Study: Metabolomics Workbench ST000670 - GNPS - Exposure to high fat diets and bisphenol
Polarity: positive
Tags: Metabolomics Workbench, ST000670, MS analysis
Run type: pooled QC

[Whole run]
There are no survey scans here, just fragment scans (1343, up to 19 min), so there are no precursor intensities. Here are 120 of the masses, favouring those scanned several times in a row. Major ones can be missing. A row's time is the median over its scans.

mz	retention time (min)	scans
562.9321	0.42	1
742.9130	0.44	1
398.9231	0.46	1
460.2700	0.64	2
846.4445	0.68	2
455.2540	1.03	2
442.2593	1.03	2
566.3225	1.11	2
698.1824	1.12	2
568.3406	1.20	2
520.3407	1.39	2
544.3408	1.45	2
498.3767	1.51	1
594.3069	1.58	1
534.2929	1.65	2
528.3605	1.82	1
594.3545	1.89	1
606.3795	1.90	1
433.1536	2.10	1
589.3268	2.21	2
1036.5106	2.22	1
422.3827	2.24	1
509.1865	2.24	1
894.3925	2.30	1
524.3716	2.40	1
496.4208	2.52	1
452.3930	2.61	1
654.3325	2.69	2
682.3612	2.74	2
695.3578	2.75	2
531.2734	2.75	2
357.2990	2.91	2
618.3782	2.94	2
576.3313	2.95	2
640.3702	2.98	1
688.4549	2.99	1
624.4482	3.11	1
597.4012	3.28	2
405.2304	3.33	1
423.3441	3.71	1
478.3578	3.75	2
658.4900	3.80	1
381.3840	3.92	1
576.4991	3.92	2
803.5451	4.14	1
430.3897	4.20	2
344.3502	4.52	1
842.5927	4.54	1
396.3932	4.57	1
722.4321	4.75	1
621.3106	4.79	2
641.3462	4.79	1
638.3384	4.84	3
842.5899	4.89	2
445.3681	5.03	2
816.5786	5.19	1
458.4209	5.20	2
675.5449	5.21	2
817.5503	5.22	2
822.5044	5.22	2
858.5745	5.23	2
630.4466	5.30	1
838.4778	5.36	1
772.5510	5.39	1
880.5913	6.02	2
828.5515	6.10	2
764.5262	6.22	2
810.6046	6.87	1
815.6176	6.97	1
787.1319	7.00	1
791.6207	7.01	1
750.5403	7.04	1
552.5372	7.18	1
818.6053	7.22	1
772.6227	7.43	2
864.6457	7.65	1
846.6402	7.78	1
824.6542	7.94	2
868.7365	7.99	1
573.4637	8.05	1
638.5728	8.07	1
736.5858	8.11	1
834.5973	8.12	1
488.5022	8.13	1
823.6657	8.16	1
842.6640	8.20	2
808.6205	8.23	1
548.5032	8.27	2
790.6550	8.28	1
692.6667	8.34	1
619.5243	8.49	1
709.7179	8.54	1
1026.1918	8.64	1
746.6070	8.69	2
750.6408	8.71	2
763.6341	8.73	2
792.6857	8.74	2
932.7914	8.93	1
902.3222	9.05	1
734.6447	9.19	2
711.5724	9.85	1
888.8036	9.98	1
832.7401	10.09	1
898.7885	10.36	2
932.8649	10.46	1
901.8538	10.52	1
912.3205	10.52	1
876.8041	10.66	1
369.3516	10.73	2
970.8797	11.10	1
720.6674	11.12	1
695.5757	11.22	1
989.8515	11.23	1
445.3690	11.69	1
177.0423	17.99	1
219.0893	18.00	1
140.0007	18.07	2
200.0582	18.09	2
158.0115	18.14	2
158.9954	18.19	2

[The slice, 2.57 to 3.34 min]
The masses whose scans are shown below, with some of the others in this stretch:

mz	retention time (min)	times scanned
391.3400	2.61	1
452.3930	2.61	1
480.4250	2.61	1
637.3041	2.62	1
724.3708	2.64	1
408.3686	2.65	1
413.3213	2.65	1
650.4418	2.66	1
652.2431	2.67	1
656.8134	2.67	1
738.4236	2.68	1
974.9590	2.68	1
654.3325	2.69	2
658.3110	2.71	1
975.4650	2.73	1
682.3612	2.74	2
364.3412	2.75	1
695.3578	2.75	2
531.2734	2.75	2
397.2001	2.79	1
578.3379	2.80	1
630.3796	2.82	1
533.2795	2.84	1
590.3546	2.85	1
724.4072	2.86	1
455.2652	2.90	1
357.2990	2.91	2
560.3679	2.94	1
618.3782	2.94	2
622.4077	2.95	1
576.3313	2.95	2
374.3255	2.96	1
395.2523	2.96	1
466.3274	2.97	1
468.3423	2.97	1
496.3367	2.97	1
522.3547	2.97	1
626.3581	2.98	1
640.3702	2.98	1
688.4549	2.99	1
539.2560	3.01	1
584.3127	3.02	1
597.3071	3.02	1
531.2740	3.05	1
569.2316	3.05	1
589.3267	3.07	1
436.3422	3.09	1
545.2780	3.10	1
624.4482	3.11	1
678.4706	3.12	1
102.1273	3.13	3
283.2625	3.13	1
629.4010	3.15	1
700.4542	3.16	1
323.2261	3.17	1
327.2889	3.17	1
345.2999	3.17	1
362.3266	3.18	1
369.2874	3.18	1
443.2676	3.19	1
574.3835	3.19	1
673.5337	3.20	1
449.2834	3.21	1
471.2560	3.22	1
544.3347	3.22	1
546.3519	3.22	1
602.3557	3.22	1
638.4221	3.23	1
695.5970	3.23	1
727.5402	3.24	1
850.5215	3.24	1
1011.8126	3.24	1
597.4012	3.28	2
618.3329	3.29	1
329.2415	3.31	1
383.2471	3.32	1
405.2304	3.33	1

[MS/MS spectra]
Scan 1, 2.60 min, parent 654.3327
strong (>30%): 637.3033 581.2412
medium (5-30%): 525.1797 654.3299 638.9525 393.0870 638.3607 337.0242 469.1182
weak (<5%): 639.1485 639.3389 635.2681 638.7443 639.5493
[M+NH4]+ of C33H50O8P2; best candidate, uncertain: CC(C)(C)c1ccc(OP2(=O)OCC3(CO2)COP(=O)(Oc2ccc(C(C)(C)C)cc2C(C)(C)C)OC3)c(C(C)(C)C)c1. Estimated probability 0.63.
Candidates for C33H50O8P2 [M+NH4]+, with the chance of each:
CC(C)(C)c1ccc(OP2(=O)OCC3(CO2)COP(=O)(Oc2ccc(C(C)(C)C)cc2C(C)(C)C)OC3)c(C(C)(C)C)c1 (0.63)
something else (0.37)
Peak formulas, by exact mass:
654.3299 C33H54NO8P2+ precursor
637.3033 C33H51O8P2+
581.2412 C29H43O8P2+
525.1797 C25H35O8P2+
469.1182 C21H27O8P2+
393.0870 C15H23O8P2+

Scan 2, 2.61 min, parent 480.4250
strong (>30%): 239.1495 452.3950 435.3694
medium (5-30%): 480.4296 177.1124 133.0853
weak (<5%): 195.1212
Neutral losses: C2H4 to 452.3950, C2H7N to 435.3694.

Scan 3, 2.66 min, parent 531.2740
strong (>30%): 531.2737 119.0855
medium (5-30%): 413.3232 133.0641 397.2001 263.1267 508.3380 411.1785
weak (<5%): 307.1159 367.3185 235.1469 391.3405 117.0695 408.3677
Ion formula probably C33H39O6+. This ion alone may not settle the call. Estimated probability 0.79.
Peak formulas, by exact mass:
531.2737 C33H39O6+ precursor
411.1785 C24H27O6+
397.2001 C24H29O5+
307.1159 C16H19O6+
263.1267 C15H19O4+
133.0641 C9H9O+
119.0855 C9H11+

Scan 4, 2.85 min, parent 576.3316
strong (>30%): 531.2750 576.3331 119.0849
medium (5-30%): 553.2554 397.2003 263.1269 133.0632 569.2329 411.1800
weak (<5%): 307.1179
Formula candidates: C35H46NO6+ 0.12. Neutral losses: C2H7N to 531.2750.

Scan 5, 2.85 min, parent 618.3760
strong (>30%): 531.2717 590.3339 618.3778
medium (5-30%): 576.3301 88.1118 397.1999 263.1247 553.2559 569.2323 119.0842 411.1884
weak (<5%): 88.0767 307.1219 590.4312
Neutral losses: C3H6 to 576.3301. Small ions: 88.1118 C5H14N+.

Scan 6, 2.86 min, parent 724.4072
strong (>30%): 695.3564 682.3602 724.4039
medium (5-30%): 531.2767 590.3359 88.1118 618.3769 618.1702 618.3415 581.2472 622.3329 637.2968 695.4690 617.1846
Neutral losses: C3H6 to 682.3602. Small ions: 88.1118 C5H14N+.

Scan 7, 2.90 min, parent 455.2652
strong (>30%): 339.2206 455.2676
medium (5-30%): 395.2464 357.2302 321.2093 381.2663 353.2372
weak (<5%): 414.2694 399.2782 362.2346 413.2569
Formula candidates: C25H35N4O4+ 0.18. Neutral losses: C2H4O2 to 395.2464, C2H2O3 to 381.2663.

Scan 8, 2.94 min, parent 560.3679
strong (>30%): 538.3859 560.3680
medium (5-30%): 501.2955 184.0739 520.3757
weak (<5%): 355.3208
The ion is C27H56NNaO7P+. Much of the strong signal is not assigned to this ion.

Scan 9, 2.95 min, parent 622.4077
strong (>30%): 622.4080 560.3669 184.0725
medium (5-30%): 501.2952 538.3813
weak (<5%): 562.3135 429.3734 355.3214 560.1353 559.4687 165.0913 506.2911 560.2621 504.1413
Tentatively the lipid PC 23:1;O (C31H60NO9P, [M+H]+). Estimated probability 0.64.
Peak formulas, by exact mass:
622.4080 C31H61NO9P+ precursor
560.3669 C29H55NO7P+
429.3734 C29H49O2+
184.0725 C5H15NO4P+

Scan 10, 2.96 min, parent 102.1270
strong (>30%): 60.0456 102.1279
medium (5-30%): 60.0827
Ion formula probably C6H16N+.

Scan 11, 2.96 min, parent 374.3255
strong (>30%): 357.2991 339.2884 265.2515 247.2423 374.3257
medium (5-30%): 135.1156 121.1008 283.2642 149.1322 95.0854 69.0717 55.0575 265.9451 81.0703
The ion is C21H44NO4+. Estimated probability 1.00. Likely class: Glycerolipids.
Peak formulas, by exact mass:
374.3257 C21H44NO4+ precursor
357.2991 C21H41O4+
339.2884 C21H39O3+
283.2642 C18H35O2+
265.2515 C18H33O+
247.2423 C18H31+
149.1322 C11H17+
135.1156 C10H15+
121.1008 C9H13+
95.0854 C7H11+
81.0703 C6H9+

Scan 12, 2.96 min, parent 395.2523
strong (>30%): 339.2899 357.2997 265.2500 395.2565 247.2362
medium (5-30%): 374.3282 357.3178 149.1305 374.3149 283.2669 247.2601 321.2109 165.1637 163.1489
Small ions: 165.1637 C12H21+, 163.1489 C12H19+.

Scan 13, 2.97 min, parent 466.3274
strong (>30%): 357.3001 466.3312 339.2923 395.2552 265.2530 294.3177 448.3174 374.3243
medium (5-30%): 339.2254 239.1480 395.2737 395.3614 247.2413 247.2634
C23H49NO6P+; most likely C23H48NO6P as [M+H]+. No structure assigned. This scan alone may not settle the call. Estimated probability 0.81.
Peak formulas, by exact mass:
466.3312 C23H49NO6P+ precursor
448.3174 C23H47NO5P+
395.2737 C23H40O3P+
395.2552 C19H40O6P+
339.2923 C21H39O3+
294.3177 C20H40N+
265.2530 C18H33O+
247.2413 C18H31+

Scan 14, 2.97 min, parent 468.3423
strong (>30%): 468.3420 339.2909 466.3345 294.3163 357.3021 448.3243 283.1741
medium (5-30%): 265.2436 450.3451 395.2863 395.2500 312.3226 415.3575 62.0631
Ion formula probably C23H51NO6P+. This scan alone may not settle the call.

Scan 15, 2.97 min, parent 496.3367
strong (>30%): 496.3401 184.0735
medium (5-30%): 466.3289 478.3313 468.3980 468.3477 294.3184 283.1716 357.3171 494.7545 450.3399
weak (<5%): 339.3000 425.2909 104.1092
Ion formula probably C24H51NO7P+. Estimated probability 0.85. Likely class: Glycerophospholipids. This scan alone may not settle the call.
Peak formulas, by exact mass:
496.3401 C24H51NO7P+ precursor
478.3313 C24H49NO6P+
468.3477 C23H51NO6P+
466.3289 C23H49NO6P+
184.0735 C5H15NO4P+

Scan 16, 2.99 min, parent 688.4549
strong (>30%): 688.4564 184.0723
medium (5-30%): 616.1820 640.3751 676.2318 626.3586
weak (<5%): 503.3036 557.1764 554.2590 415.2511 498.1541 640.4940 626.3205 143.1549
Probably PS 30:1, C36H68NO10P, as [M+H-H2O]+.

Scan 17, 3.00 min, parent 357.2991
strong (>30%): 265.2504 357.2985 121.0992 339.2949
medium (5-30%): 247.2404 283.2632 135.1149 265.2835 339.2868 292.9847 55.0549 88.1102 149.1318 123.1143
The ion is C21H41O4+. This scan alone may not settle the call.

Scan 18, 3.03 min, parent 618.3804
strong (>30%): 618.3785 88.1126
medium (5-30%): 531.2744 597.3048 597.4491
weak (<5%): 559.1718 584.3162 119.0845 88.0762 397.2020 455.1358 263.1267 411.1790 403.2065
Formula candidates: C38H52NO6+ 0.09. Small ions: 88.1126 C5H14N+, 88.0762 C4H10NO+.

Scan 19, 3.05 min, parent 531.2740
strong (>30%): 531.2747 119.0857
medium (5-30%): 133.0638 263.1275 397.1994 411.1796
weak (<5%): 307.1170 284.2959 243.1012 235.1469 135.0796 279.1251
Ion formula probably C33H39O6+. This ion alone may not settle the call. Estimated probability 0.63.
Peak formulas, by exact mass:
531.2747 C33H39O6+ precursor
411.1796 C24H27O6+
397.1994 C24H29O5+
307.1170 C16H19O6+
263.1275 C15H19O4+
133.0638 C9H9O+
119.0857 C9H11+

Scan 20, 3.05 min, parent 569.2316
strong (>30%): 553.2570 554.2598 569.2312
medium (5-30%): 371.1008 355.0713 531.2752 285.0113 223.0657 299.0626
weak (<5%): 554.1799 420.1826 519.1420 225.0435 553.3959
Ion formula probably C33H38KO6+. This ion alone may not settle the call. Much of the strong signal is not assigned to this ion.

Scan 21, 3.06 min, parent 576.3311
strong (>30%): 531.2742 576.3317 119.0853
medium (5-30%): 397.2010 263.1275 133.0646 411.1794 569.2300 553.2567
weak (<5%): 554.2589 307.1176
Formula candidates: C28H51NO9P+ 0.19. Neutral losses: C2H7N to 531.2742. Small ions: 119.0853 C9H11+.

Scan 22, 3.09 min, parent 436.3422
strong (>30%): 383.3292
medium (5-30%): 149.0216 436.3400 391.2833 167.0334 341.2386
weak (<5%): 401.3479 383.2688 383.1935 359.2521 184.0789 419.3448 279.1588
The ion is C26H46NO4+. This scan alone may not settle the call. Much of the strong signal is not assigned to this ion.

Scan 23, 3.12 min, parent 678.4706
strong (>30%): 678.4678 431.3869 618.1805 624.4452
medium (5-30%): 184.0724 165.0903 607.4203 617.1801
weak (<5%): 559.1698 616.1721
Tentatively the lipid PC 27:1;O (C35H68NO9P, [M+H]+). This scan alone may not settle the call. Estimated probability 0.62.
Peak formulas, by exact mass:
678.4678 C35H69NO9P+ precursor
431.3869 C29H51O2+
184.0724 C5H15NO4P+
165.0903 C10H13O2+

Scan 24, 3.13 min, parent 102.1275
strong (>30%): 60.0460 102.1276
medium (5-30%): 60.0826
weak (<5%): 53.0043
Ion formula probably C6H16N+.

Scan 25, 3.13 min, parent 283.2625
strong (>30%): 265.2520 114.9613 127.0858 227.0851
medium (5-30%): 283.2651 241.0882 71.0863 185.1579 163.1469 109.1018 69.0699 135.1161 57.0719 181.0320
Probably FA 18:1, C18H34O2, as [M+H]+.

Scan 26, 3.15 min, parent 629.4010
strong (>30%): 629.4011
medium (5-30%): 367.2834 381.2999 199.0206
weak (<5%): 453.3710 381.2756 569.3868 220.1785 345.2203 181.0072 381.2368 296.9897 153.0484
Ion formula probably C35H58NaO8+. This ion alone may not settle the call. Estimated probability 0.68.
Peak formulas, by exact mass:
629.4011 C35H58NaO8+ precursor
569.3868 C35H53O6+
453.3710 C29H50NaO2+
381.2756 C24H38NaO2+
199.0206 C6H8NaO6+

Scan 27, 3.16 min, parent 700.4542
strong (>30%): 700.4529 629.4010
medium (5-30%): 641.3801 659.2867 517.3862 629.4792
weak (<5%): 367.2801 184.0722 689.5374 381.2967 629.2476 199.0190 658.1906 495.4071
Elutes with scan 23, and together they fit one molecule, C35H68NO9P, as [M+H]+ there and [M+Na]+ here. Tentatively the lipid PS O-29:1 (C35H68NO9P, [M+Na]+). This ion alone may not settle the call. Estimated probability 0.58.
Peak formulas, by exact mass:
700.4529 C35H68NNaO9P+ precursor
641.3801 C32H59NaO9P+
381.2967 C21H42NaO4+
367.2801 C20H40NaO4+

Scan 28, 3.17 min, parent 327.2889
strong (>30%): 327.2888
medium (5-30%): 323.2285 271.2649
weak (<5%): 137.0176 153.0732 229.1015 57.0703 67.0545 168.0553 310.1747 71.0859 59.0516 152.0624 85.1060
Ion formula probably C20H39O3+. This scan alone may not settle the call.

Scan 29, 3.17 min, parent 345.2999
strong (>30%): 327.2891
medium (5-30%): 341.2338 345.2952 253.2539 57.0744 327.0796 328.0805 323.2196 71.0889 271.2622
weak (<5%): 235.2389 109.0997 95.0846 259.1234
C20H41O4+; most likely C20H40O4 as [M+H]+. No structure assigned. This scan alone may not settle the call. Estimated probability 0.85.
Peak formulas, by exact mass:
327.2891 C20H39O3+
271.2622 C17H35O2+
253.2539 C17H33O+

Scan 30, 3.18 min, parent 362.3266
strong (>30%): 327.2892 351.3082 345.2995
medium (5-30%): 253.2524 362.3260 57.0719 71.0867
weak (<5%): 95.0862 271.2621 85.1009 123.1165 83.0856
Appears at about the same time as scan 29, and together they fit one molecule, C20H40O4, as [M+H]+ there and [M+NH4]+ here. Probably MG 17:0, C20H40O4, as [M+NH4]+. Estimated probability 0.81.
Peak formulas, by exact mass:
362.3260 C20H44NO4+ precursor
345.2995 C20H41O4+
327.2892 C20H39O3+
253.2524 C17H33O+
71.0867 C5H11+

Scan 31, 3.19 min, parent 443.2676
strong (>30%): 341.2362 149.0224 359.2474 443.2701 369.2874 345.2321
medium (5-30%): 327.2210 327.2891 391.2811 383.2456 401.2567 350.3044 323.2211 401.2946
Ion formula probably C27H40O3P+. May be an in-source fragment.

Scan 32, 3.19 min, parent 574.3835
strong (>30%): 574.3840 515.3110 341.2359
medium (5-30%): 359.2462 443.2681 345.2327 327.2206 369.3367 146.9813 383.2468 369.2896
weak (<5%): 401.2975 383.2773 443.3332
C28H58NNaO7P+; most likely C28H58NO7P as [M+Na]+. No structure assigned.

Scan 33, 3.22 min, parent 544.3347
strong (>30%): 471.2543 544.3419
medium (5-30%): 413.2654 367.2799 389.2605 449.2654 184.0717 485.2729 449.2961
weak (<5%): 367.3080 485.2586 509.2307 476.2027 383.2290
Ion formula probably C26H52NNaO7P+. This scan alone may not settle the call. Much of the strong signal is not assigned to this ion.

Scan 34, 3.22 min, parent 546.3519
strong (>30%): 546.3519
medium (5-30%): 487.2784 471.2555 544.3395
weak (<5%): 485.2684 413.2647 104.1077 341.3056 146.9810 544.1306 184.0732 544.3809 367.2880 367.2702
Probably LPC 18:0, C26H54NO7P, as [M+Na]+. Estimated probability 0.72.
Peak formulas, by exact mass:
546.3519 C26H54NNaO7P+ precursor
487.2784 C23H45NaO7P+
341.3056 C21H41O3+
146.9810 C2H5NaO4P+
104.1077 C5H14NO+

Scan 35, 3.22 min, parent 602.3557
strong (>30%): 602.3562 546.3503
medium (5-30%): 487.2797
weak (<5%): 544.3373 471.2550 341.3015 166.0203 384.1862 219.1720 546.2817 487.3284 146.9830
The ion is C34H49N3NaO5+. This scan alone may not settle the call.

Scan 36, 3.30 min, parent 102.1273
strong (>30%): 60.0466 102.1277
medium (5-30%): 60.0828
Ion formula probably C6H16N+.

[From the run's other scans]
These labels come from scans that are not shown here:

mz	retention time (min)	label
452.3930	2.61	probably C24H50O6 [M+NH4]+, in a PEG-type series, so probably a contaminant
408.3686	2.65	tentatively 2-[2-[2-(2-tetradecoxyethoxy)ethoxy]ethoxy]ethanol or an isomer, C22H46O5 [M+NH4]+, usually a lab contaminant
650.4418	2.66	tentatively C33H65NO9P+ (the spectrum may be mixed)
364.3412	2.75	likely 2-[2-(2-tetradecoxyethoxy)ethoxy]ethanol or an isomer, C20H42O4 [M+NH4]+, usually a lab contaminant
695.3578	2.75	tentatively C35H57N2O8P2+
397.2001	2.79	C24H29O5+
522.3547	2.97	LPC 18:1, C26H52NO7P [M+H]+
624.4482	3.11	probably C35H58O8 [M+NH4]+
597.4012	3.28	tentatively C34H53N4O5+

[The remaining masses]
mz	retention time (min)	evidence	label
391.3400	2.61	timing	probably [M+H]+ of the molecule that gives 408.3686 (C22H46O5), usually a lab contaminant
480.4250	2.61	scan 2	unassigned
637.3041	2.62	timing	probably [M+H]+ of the molecule that gives 654.3325 (C33H50O8P2), usually a lab contaminant
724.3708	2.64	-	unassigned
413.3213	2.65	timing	probably [M+Na]+ of the molecule that gives 408.3686 (C22H46O5), usually a lab contaminant
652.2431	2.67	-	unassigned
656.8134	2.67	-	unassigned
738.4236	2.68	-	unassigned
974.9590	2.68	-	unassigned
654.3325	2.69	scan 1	tentatively CC(C)(C)c1ccc(OP2(=O)OCC3(CO2)COP(=O)(Oc2ccc(C(C)(C)C)cc2C(C)(C)C)OC3)c(C(C)(C)C)c1, C33H50O8P2 [M+NH4]+, usually a lab contaminant
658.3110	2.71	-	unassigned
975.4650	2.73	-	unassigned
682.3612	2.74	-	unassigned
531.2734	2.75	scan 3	tentatively C33H39O6+
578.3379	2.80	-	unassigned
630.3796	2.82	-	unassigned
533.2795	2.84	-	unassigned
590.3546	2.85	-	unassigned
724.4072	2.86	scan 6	unassigned
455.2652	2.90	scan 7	unassigned
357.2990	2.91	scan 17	probably C21H41O4+
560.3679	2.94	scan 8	probably C27H56NNaO7P+ (the spectrum may be mixed)
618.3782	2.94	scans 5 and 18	unassigned
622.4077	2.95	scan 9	tentatively PC 23:1;O, C31H60NO9P [M+H]+
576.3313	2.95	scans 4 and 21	unassigned
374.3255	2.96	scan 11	C21H44NO4+
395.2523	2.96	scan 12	unassigned
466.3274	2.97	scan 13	probably C23H48NO6P [M+H]+
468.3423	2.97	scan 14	tentatively C23H51NO6P+
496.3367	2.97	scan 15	tentatively C24H51NO7P+
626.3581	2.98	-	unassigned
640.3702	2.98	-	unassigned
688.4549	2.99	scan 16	likely PS 30:1, C36H68NO10P [M+H-H2O]+
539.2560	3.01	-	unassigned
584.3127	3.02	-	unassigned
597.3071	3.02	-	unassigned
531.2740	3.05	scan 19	tentatively C33H39O6+
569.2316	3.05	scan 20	tentatively C33H38KO6+ (the spectrum may be mixed)
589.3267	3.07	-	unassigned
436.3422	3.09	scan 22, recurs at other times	probably C26H46NO4+ (the spectrum may be mixed) (perhaps background, or a peak's tail)
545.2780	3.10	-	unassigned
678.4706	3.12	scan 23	tentatively PC 27:1;O, C35H68NO9P [M+H]+
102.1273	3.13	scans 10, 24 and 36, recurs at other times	tentatively C6H16N+ (perhaps background, or a peak's tail)
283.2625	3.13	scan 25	likely FA 18:1, C18H34O2 [M+H]+
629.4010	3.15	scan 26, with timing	probably [M+Na]+ of the molecule that gives 624.4482 (C35H58O8)
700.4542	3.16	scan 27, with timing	probably [M+Na]+ of the molecule that gives 678.4706 (tentatively PC 27:1;O)
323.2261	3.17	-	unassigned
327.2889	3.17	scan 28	tentatively C20H39O3+
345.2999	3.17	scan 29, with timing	probably [M+H]+ of the molecule that gives 362.3266 (likely MG 17:0)
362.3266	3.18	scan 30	likely MG 17:0, C20H40O4 [M+NH4]+
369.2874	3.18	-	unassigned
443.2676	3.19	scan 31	tentatively C27H40O3P+
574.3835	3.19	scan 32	probably C28H58NO7P [M+Na]+
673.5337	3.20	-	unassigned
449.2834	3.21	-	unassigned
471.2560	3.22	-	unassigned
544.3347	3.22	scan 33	tentatively C26H52NNaO7P+ (the spectrum may be mixed)
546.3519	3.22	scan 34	likely LPC 18:0, C26H54NO7P [M+Na]+
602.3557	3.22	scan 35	probably C34H49N3NaO5+
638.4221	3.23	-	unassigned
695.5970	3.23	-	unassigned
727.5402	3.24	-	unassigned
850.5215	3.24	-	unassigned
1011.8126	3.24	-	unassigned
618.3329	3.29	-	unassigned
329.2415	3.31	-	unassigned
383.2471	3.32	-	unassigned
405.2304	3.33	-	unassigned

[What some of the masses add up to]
- At 2.65 min, 3 masses probably come from one molecule, tentatively 2-[2-[2-(2-tetradecoxyethoxy)ethoxy]ethoxy]ethanol or an isomer (C22H46O5), usually a lab contaminant: 408.3686 [M+NH4]+, 391.3400 [M+H]+ and 413.3213 [M+Na]+.
- At 2.69 min, 2 masses probably come from one molecule, tentatively CC(C)(C)c1ccc(OP2(=O)OCC3(CO2)COP(=O)(Oc2ccc(C(C)(C)C)cc2C(C)(C)C)OC3)c(C(C)(C)C)c1 (C33H50O8P2), usually a lab contaminant: 654.3325 [M+NH4]+ and 637.3041 [M+H]+.
- At 3.11 min, 2 masses probably come from one molecule, C35H58O8: 624.4482 [M+NH4]+ and 629.4010 [M+Na]+.
- At 3.12 min, 2 masses probably come from one molecule, tentatively PC 27:1;O (C35H68NO9P): 678.4706 [M+H]+ and 700.4542 [M+Na]+.
- At 3.18 min, 2 masses probably come from one molecule, likely MG 17:0 (C20H40O4): 362.3266 [M+NH4]+ and 345.2999 [M+H]+.